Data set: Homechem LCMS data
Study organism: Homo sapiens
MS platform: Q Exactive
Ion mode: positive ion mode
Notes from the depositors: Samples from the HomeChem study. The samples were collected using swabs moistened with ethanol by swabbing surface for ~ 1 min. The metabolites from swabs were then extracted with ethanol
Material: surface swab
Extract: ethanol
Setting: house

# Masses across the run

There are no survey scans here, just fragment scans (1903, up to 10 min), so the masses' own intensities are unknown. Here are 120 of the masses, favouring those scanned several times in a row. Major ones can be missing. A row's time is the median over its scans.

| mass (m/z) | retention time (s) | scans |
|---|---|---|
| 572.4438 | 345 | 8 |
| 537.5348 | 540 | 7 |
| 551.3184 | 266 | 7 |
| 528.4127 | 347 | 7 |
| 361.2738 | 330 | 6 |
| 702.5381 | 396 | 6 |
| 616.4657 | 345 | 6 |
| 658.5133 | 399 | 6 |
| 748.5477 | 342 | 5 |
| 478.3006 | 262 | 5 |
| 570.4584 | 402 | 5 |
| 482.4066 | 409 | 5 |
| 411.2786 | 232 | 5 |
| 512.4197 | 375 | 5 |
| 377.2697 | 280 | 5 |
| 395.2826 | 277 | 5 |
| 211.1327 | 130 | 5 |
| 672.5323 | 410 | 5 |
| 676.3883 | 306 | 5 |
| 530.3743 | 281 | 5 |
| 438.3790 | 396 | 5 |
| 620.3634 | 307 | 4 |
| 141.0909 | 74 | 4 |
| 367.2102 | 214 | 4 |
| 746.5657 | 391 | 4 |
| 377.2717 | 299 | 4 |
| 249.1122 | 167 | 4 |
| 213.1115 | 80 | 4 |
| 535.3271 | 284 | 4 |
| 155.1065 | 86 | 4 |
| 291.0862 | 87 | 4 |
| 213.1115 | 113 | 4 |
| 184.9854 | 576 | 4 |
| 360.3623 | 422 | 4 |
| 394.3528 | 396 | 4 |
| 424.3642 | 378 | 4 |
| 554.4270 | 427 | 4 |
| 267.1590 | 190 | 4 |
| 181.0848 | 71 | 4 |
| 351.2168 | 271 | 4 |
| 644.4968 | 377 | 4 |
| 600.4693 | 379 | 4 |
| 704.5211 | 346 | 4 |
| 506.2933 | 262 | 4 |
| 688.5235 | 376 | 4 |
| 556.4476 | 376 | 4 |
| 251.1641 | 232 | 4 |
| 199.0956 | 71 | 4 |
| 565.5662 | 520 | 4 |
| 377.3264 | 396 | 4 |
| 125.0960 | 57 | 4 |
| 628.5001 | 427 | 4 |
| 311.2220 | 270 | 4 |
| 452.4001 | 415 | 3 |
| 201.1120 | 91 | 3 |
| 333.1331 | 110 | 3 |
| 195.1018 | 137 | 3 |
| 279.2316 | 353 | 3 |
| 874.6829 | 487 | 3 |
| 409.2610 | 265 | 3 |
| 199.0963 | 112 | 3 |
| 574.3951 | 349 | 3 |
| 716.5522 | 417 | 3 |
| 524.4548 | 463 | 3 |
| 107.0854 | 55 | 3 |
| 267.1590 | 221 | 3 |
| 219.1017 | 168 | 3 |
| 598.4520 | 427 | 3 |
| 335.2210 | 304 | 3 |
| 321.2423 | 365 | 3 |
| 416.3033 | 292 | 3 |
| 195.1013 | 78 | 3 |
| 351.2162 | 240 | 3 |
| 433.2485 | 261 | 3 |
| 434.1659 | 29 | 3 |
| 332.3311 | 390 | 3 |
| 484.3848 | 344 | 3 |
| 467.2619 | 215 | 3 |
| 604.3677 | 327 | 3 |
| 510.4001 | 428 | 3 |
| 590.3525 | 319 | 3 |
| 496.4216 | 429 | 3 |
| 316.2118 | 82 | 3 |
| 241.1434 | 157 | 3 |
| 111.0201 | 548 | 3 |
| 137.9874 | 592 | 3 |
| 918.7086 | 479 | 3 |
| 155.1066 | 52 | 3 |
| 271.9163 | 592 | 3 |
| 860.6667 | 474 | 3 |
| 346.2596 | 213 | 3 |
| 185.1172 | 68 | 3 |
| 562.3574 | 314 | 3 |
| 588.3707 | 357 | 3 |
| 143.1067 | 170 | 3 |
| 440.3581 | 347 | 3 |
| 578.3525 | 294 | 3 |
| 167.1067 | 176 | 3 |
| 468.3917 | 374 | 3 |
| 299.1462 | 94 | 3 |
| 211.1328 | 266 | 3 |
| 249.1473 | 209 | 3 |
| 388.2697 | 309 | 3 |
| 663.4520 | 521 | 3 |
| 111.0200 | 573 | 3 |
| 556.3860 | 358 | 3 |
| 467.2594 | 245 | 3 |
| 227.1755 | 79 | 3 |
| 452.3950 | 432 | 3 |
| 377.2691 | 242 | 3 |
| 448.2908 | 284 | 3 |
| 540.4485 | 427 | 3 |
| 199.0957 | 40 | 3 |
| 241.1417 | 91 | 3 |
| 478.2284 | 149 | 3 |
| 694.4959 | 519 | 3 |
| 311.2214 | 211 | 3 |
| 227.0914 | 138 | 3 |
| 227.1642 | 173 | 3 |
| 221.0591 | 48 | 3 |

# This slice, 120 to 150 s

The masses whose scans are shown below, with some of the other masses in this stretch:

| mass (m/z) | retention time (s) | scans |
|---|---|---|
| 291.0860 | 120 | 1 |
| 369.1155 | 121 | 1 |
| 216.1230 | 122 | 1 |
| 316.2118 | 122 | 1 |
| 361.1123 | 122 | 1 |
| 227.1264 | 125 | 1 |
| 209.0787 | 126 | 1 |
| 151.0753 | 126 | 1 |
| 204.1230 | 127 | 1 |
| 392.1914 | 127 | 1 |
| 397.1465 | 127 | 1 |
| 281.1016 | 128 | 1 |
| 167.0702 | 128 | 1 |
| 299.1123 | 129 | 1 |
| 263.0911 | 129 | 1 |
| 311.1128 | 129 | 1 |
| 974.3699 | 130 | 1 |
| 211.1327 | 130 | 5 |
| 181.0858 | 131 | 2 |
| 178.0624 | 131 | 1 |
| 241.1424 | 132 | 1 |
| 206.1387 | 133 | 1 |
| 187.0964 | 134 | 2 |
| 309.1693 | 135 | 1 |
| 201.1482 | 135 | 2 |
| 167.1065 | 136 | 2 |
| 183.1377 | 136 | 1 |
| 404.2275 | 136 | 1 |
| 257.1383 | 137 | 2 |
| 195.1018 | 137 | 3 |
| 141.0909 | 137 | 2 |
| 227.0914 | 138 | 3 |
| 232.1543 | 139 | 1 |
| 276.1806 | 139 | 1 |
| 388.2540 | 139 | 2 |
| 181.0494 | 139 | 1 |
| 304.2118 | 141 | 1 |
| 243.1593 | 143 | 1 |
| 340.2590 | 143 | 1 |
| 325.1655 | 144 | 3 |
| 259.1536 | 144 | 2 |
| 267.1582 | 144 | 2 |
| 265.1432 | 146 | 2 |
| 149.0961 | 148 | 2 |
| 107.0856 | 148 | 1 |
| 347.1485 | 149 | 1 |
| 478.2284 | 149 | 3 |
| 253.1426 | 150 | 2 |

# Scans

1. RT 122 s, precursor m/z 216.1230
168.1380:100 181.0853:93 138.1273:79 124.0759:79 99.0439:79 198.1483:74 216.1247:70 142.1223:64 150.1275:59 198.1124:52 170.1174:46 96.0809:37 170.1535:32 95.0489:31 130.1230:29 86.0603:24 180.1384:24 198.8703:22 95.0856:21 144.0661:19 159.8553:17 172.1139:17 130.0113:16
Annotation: The ion is C10H18NO4+.
Peaks:
- 216.1247 = C10H18NO4+ (precursor)
- 198.1124 = C10H16NO3+ loss of H2O
- 181.0853 = C10H13O3+ loss of H2O + NH3
- 170.1174 = C9H16NO2+ loss of CH2O2
- 99.0439 = C5H7O2+
- 95.0856 = C7H11+
- 95.0489 = C6H7O+

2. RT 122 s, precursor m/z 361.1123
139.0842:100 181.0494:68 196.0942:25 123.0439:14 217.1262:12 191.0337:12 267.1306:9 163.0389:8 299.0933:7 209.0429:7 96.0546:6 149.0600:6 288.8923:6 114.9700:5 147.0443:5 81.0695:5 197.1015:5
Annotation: Ion C15H21O10+, likely [M+H]+ of C15H20O10; structure open.
Peaks:
- 197.1015 = C7H17O6+
- 191.0337 = C10H7O4+
- 181.0494 = C9H9O4+
- 163.0389 = C9H7O3+
- 149.0600 = C9H9O2+
- 147.0443 = C9H7O2+
- 123.0439 = C7H7O2+
- 81.0695 = C6H9+

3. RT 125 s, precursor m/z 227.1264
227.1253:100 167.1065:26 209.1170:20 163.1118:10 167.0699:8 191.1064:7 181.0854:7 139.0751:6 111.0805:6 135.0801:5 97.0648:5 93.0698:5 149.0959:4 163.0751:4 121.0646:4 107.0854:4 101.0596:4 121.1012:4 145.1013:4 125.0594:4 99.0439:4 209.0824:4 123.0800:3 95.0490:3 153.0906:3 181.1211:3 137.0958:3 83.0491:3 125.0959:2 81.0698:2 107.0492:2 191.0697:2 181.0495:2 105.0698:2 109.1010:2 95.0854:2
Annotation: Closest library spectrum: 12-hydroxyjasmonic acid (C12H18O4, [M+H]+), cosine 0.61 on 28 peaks; too weak to name it. Mass differences fit H2O to 209.1170, 2 H2O to 191.1064, CH2O2 to 181.1211, C2H6O to 181.0854. Small ions: 163.1118 C11H15O+, 121.1012 C9H13+, 111.0805 C7H11O+, 109.1010 C8H13+, 107.0854 C8H11+, 107.0492 C7H7O+, 105.0698 C8H9+, 97.0648 C6H9O+, 95.0854 C7H11+, 93.0698 C7H9+, 83.0491 C5H7O+, 81.0698 C6H9+.

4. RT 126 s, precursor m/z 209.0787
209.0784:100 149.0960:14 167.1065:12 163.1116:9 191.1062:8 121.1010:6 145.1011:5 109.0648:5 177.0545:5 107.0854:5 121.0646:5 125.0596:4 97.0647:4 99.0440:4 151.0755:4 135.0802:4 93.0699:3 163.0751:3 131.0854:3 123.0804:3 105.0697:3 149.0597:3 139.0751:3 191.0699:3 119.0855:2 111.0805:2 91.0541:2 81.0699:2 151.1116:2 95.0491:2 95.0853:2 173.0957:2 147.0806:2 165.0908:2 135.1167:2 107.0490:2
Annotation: Small ions: 121.1010 C9H13+, 111.0805 C7H11O+, 109.0648 C7H9O+, 107.0854 C8H11+, 99.0440 C5H7O2+, 95.0853 C7H11+, 95.0491 C6H7O+, 93.0699 C7H9+, 91.0541 C7H7+, 81.0699 C6H9+.

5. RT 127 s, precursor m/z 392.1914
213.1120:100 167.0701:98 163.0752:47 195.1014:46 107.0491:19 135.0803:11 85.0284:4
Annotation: Tentatively Dihydrosyringin, COc1cc(CCCO)cc(OC)c1OC1OC(CO)C(O)C(O)C1O or a related isomer (C17H26O9, [M+NH4]+). Class: Organooxygen compounds.
Peaks:
- 213.1120 = C11H17O4+
- 195.1014 = C11H15O3+
- 167.0701 = C9H11O3+
- 163.0752 = C10H11O2+
- 135.0803 = C9H11O+
- 107.0491 = C7H7O+

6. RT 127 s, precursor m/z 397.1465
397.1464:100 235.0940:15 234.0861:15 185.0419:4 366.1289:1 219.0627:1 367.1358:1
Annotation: Elutes with scan 5, and the two masses fit one molecule, C17H26O9, as [M+NH4]+ there and [M+Na]+ here. Tentatively Dihydrosyringin, COc1cc(CCCO)cc(OC)c1OC1OC(CO)C(O)C(O)C1O or a related isomer (C17H26O9, [M+Na]+). Class: Organooxygen compounds.
Peaks:
- 397.1464 = C17H26NaO9+ (precursor)
- 367.1358 = C16H24NaO8+ loss of CH2O
- 235.0940 = C11H16NaO4+
- 234.0861 = C11H15NaO4+•
- 219.0627 = C10H12NaO4+
- 185.0419 = C6H10NaO5+

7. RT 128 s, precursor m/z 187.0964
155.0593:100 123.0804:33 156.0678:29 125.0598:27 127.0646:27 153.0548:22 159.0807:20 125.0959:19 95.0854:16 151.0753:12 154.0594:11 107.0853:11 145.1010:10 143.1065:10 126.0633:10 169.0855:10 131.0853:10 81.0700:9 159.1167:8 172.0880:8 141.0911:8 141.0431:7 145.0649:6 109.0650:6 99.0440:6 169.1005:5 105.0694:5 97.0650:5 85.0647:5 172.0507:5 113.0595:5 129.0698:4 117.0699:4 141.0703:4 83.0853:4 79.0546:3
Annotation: Ion C9H15O4+, likely [M+H]+ of C9H14O4; structure open.

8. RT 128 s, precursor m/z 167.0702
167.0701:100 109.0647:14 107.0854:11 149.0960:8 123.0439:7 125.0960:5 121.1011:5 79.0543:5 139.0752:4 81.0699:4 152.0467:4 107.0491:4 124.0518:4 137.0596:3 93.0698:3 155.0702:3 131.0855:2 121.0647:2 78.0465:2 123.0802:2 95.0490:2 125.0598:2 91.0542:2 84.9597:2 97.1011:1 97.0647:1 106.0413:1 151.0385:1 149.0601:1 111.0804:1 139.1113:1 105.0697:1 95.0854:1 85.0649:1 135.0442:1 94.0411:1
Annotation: Ion C9H11O3+, likely [M+H]+ of C9H10O3; structure open.
Peaks:
- 167.0701 = C9H11O3+ (precursor)
- 152.0467 = C8H8O3+•
- 151.0385 = C8H7O3+ loss of CH4
- 149.0601 = C9H9O2+ loss of H2O
- 139.0752 = C8H11O2+ loss of CO
- 137.0596 = C8H9O2+ loss of CH2O
- 135.0442 = C8H7O2+ loss of CH4O
- 125.0598 = C7H9O2+ loss of C2H2O
- 124.0518 = C7H8O2+•
- 123.0439 = C7H7O2+ loss of C2H4O
- 121.0647 = C8H9O+ loss of CH2O2
- 111.0804 = C7H11O+ loss of C2O2
- 109.0647 = C7H9O+ loss of C2H2O2
- 107.0491 = C7H7O+ loss of C2H4O2
- 105.0697 = C8H9+ loss of CH2O3
- 97.0647 = C6H9O+ loss of C3H2O2
- 95.0854 = C7H11+ loss of C2O3
- 95.0490 = C6H7O+ loss of C3H4O2
- 93.0698 = C7H9+ loss of C2H2O3
- 91.0542 = C7H7+ loss of C2H4O3
- 85.0649 = C5H9O+ loss of C4H2O2
- 81.0699 = C6H9+ loss of C3H2O3
- 79.0543 = C6H7+ loss of C3H4O3
- 78.0465 = C6H6+•

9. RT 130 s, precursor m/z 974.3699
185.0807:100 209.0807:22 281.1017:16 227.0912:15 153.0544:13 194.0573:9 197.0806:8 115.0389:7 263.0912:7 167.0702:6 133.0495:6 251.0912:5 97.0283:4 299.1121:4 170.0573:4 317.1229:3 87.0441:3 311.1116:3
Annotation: Tentative composition C40H64NO26+.
Peaks:
- 281.1017 = C14H17O6+
- 263.0912 = C14H15O5+
- 251.0912 = C13H15O5+
- 227.0912 = C11H15O5+
- 209.0807 = C11H13O4+
- 197.0806 = C10H13O4+
- 185.0807 = C9H13O4+
- 167.0702 = C9H11O3+
- 153.0544 = C8H9O3+
- 133.0495 = C5H9O4+
- 115.0389 = C5H7O3+
- 97.0283 = C5H5O2+

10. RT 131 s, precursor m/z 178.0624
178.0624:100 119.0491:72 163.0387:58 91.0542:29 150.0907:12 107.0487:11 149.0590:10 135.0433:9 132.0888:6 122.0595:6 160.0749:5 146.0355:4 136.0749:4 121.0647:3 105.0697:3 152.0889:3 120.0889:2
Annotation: Reads as calcium adduct ion (CaC4H14N2O3+).

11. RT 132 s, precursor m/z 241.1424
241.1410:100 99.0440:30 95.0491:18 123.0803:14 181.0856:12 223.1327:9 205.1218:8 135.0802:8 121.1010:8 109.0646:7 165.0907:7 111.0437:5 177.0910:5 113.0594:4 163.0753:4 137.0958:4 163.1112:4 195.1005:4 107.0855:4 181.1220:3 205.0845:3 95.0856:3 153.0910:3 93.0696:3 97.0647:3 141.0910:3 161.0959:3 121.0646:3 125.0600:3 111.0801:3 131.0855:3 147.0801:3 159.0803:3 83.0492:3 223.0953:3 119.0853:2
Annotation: Candidate ion formulas, none certain: C13H21O4+, score 0.86. If C13H21O4+: fragments: 223.1327 C13H19O3+, 205.1218 C13H17O2+, 195.1005 C11H15O3+, 181.1220 C11H17O2+, 181.0856 C10H13O3+, 177.0910 C11H13O2+, 165.0907 C10H13O2+, 163.1112 C11H15O+, 163.0753 C10H11O2+, 161.0959 C11H13O+, 159.0803 C11H11O+, 153.0910 C9H13O2+, 147.0801 C10H11O+, 141.0910 C8H13O2+, 137.0958 C9H13O+, 135.0802 C9H11O+, 131.0855 C10H11+, 125.0600 C7H9O2+, 121.1010 C9H13+, 121.0646 C8H9O+, 119.0853 C9H11+, 113.0594 C6H9O2+, 111.0801 C7H11O+, 111.0437 C6H7O2+, 109.0646 C7H9O+, 107.0855 C8H11+, 99.0440 C5H7O2+, 97.0647 C6H9O+, 95.0856 C7H11+, 95.0491 C6H7O+, 93.0696 C7H9+, 83.0492 C5H7O+. Mass differences fit H2O to 223.1327, 2 H2O to 205.1218, C2H6O to 195.1005, C2H4O2 to 181.1220.

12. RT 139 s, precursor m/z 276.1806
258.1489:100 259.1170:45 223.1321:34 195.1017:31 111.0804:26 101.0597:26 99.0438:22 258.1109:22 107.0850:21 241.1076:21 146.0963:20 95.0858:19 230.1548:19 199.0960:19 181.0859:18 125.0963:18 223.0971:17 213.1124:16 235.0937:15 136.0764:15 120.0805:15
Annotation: Ion C13H26NO5+, likely [M+H]+ of C13H25NO5; structure open. This scan alone may not settle the call.
Peaks:
- 223.1321 = C13H19O3+ loss of 2 H2O + NH3
- 213.1124 = C11H17O4+
- 199.0960 = C10H15O4+
- 195.1017 = C11H15O3+
- 181.0859 = C10H13O3+
- 146.0963 = C10H12N+
- 136.0764 = C8H10NO+
- 125.0963 = C8H13O+
- 120.0805 = C8H10N+
- 111.0804 = C7H11O+
- 107.0850 = C8H11+
- 101.0597 = C5H9O2+
- 99.0438 = C5H7O2+
- 95.0858 = C7H11+

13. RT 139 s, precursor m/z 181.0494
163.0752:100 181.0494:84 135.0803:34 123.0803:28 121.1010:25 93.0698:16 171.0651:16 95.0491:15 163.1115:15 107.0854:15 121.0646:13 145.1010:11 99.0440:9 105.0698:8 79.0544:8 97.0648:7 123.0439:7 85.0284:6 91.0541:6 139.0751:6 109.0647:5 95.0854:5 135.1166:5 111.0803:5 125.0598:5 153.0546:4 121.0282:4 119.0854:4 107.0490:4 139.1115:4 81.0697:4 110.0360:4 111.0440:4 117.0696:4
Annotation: The ion is C9H9O4+. Possibly formed in the source. Much of the strong signal is not assigned to this ion.

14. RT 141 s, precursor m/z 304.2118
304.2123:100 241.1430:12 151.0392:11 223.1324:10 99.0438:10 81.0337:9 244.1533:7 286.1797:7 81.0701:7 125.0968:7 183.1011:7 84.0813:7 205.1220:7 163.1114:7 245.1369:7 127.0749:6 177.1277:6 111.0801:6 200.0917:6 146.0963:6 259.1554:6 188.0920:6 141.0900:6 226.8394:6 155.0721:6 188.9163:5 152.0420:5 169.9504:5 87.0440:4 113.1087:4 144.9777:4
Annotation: Tentatively the lipid CAR 8:0;O (C15H29NO5, [M+H]+). This scan alone may not settle the call.
Peaks:
- 304.2123 = C15H30NO5+ (precursor)
- 245.1369 = C12H21O5+ loss of C3H9N
- 244.1533 = C12H22NO4+ loss of C3H8O
- 241.1430 = C13H21O4+
- 223.1324 = C13H19O3+
- 205.1220 = C13H17O2+
- 188.0920 = C8H14NO4+
- 177.1277 = C12H17O+
- 163.1114 = C11H15O+
- 151.0392 = C8H7O3+
- 146.0963 = C10H12N+
- 141.0900 = C8H13O2+
- 127.0749 = C7H11O2+
- 125.0968 = C8H13O+
- 111.0801 = C7H11O+
- 99.0438 = C5H7O2+
- 87.0440 = C4H7O2+
- 84.0813 = C5H10N+
- 81.0701 = C6H9+
- 81.0337 = C5H5O+

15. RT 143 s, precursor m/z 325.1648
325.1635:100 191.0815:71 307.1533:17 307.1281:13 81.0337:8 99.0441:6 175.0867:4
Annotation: Tentative composition C17H25O6+. This spectrum alone may not be enough to confirm it.

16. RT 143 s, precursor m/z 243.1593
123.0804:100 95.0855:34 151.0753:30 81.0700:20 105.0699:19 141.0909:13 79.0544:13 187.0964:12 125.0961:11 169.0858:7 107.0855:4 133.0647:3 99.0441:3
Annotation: Ion C13H23O4+, likely [M+H]+ of C13H22O4; structure open.
Peaks:
- 187.0964 = C9H15O4+ loss of C4H8
- 169.0858 = C9H13O3+ loss of C4H10O
- 141.0909 = C8H13O2+
- 125.0961 = C8H13O+
- 105.0699 = C8H9+
- 95.0855 = C7H11+
- 81.0700 = C6H9+
- 79.0544 = C6H7+

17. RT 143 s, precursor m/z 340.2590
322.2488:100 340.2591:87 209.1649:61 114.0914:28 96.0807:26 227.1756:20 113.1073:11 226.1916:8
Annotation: Likely O=C1CCCCCNC(=O)CCCCCNC(=O)CCCCCN1 (C18H33N3O3, [M+H]+). Class: Lactams.
Structure candidates for C18H33N3O3 [M+H]+, most likely first:
- O=C1CCCCCNC(=O)CCCCCNC(=O)CCCCCN1 (0.75)
- something else (0.25)
Peaks:
- 340.2591 = C18H34N3O3+ (precursor)
- 322.2488 = C18H32N3O2+ loss of H2O
- 227.1756 = C12H23N2O2+
- 226.1916 = C12H24N3O+
- 209.1649 = C12H21N2O+
- 114.0914 = C6H12NO+
- 113.1073 = C6H13N2+
- 96.0807 = C6H10N+

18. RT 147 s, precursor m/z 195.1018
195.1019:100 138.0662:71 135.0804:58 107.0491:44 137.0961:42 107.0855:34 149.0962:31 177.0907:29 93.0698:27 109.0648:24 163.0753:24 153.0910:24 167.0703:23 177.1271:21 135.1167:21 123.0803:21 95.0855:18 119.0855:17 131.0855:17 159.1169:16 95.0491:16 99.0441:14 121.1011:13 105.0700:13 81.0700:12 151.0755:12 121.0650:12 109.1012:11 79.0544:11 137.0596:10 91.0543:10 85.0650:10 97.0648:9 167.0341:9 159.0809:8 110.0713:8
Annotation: Ion C11H15O3+, likely [M+H]+ of C11H14O3; structure open.
Peaks:
- 195.1019 = C11H15O3+ (precursor)
- 177.0907 = C11H13O2+ loss of H2O
- 167.0703 = C9H11O3+ loss of C2H4
- 163.0753 = C10H11O2+ loss of CH4O
- 159.0809 = C11H11O+ loss of 2 H2O
- 153.0910 = C9H13O2+ loss of C2H2O
- 151.0755 = C9H11O2+ loss of C2H4O
- 149.0962 = C10H13O+ loss of CH2O2
- 137.0961 = C9H13O+ loss of C2H2O2
- 137.0596 = C8H9O2+ loss of C3H6O
- 135.0804 = C9H11O+ loss of C2H4O2
- 131.0855 = C10H11+ loss of CH2O2 + H2O
- 121.1011 = C9H13+ loss of C2H2O3
- 121.0650 = C8H9O+ loss of C3H6O2
- 119.0855 = C9H11+ loss of C2H4O3
- 109.1012 = C8H13+ loss of C3H2O3
- 109.0648 = C7H9O+ loss of C4H6O2
- 107.0855 = C8H11+ loss of C3H4O3
- 107.0491 = C7H7O+ loss of C4H8O2
- 105.0700 = C8H9+ loss of C3H6O3
- 99.0441 = C5H7O2+ loss of C6H8O
- 97.0648 = C6H9O+ loss of C5H6O2
- 95.0855 = C7H11+
- 95.0491 = C6H7O+
- 93.0698 = C7H9+
- 91.0543 = C7H7+
- 85.0650 = C5H9O+
- 81.0700 = C6H9+
- 79.0544 = C6H7+

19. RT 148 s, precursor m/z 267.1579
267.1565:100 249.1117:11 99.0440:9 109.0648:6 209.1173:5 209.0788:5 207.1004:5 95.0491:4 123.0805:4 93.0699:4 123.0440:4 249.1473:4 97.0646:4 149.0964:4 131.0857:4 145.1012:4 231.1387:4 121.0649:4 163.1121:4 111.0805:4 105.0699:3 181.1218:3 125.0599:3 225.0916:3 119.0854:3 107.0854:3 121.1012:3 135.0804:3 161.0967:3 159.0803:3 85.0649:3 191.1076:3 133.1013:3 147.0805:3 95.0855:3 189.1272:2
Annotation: Mass differences fit H2O to 249.1473, C6H10O4 to 121.1012. Small ions: 163.1121 C11H15O+, 149.0964 C10H13O+, 145.1012 C11H13+, 135.0804 C9H11O+, 133.1013 C10H13+, 131.0857 C10H11+, 125.0599 C7H9O2+, 123.0440 C7H7O2+, 121.1012 C9H13+, 121.0649 C8H9O+, 119.0854 C9H11+, 111.0805 C7H11O+, 109.0648 C7H9O+, 107.0854 C8H11+, 105.0699 C8H9+, 99.0440 C5H7O2+, 95.0855 C7H11+, 95.0491 C6H7O+, 93.0699 C7H9+, 85.0649 C5H9O+.

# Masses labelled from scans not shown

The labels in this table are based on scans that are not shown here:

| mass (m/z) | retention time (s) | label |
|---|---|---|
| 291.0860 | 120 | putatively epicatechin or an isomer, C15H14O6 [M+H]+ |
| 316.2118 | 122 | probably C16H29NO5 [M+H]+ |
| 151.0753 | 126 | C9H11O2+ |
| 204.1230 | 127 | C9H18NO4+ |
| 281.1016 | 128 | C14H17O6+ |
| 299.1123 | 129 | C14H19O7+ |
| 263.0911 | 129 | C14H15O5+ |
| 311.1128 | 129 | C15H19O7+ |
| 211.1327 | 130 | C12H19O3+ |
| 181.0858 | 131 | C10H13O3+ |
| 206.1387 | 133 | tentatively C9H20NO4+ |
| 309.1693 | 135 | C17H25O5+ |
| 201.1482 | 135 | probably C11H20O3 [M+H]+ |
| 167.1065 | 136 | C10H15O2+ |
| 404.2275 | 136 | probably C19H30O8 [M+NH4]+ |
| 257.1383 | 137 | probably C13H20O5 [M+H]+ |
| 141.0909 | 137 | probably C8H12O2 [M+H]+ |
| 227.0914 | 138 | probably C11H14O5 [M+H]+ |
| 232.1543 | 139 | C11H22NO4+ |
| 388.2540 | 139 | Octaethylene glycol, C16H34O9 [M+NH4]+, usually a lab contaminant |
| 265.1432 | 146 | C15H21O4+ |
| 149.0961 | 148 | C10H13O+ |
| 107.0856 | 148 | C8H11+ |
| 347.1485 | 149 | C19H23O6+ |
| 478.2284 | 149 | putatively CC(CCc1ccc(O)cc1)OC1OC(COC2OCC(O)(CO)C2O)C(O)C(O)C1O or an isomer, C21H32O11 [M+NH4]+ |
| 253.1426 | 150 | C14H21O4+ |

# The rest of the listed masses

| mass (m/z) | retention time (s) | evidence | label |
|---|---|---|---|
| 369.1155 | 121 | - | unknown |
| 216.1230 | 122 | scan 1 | C10H18NO4+ |
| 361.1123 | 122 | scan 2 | probably C15H20O10 [M+H]+ |
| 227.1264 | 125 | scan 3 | unknown |
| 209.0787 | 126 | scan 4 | unknown |
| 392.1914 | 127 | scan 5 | tentatively Dihydrosyringin or an isomer, C17H26O9 [M+NH4]+ |
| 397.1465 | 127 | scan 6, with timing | probably [M+Na]+ of the molecule that gives 392.1914 (tentatively Dihydrosyringin or an isomer) |
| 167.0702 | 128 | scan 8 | probably C9H10O3 [M+H]+ |
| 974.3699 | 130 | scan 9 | tentatively C40H64NO26+ |
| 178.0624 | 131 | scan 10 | probably a calcium adduct ion |
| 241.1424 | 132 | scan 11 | unknown |
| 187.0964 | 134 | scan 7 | probably C9H14O4 [M+H]+ |
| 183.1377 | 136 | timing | probably [M+H-H2O]+ of the molecule that gives 201.1482 (C11H20O3) |
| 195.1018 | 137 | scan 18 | probably C11H14O3 [M+H]+ |
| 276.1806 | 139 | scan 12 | probably C13H25NO5 [M+H]+ |
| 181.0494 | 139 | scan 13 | probably C9H9O4+ (the spectrum may be mixed) |
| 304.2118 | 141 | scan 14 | tentatively CAR 8:0;O, C15H29NO5 [M+H]+ |
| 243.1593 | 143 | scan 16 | probably C13H22O4 [M+H]+ |
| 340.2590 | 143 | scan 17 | likely O=C1CCCCCNC(=O)CCCCCNC(=O)CCCCCN1, C18H33N3O3 [M+H]+, usually a lab contaminant |
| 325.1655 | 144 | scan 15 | tentatively C17H25O6+ |
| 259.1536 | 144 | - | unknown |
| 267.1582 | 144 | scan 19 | unknown |

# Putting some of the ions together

- At 127 s, 2 masses probably come from one molecule, tentatively Dihydrosyringin or an isomer (C17H26O9): 392.1914 [M+NH4]+ and 397.1465 [M+Na]+.
- At 135 s, 2 masses probably come from one molecule, C11H20O3: 201.1482 [M+H]+ and 183.1377 [M+H-H2O]+.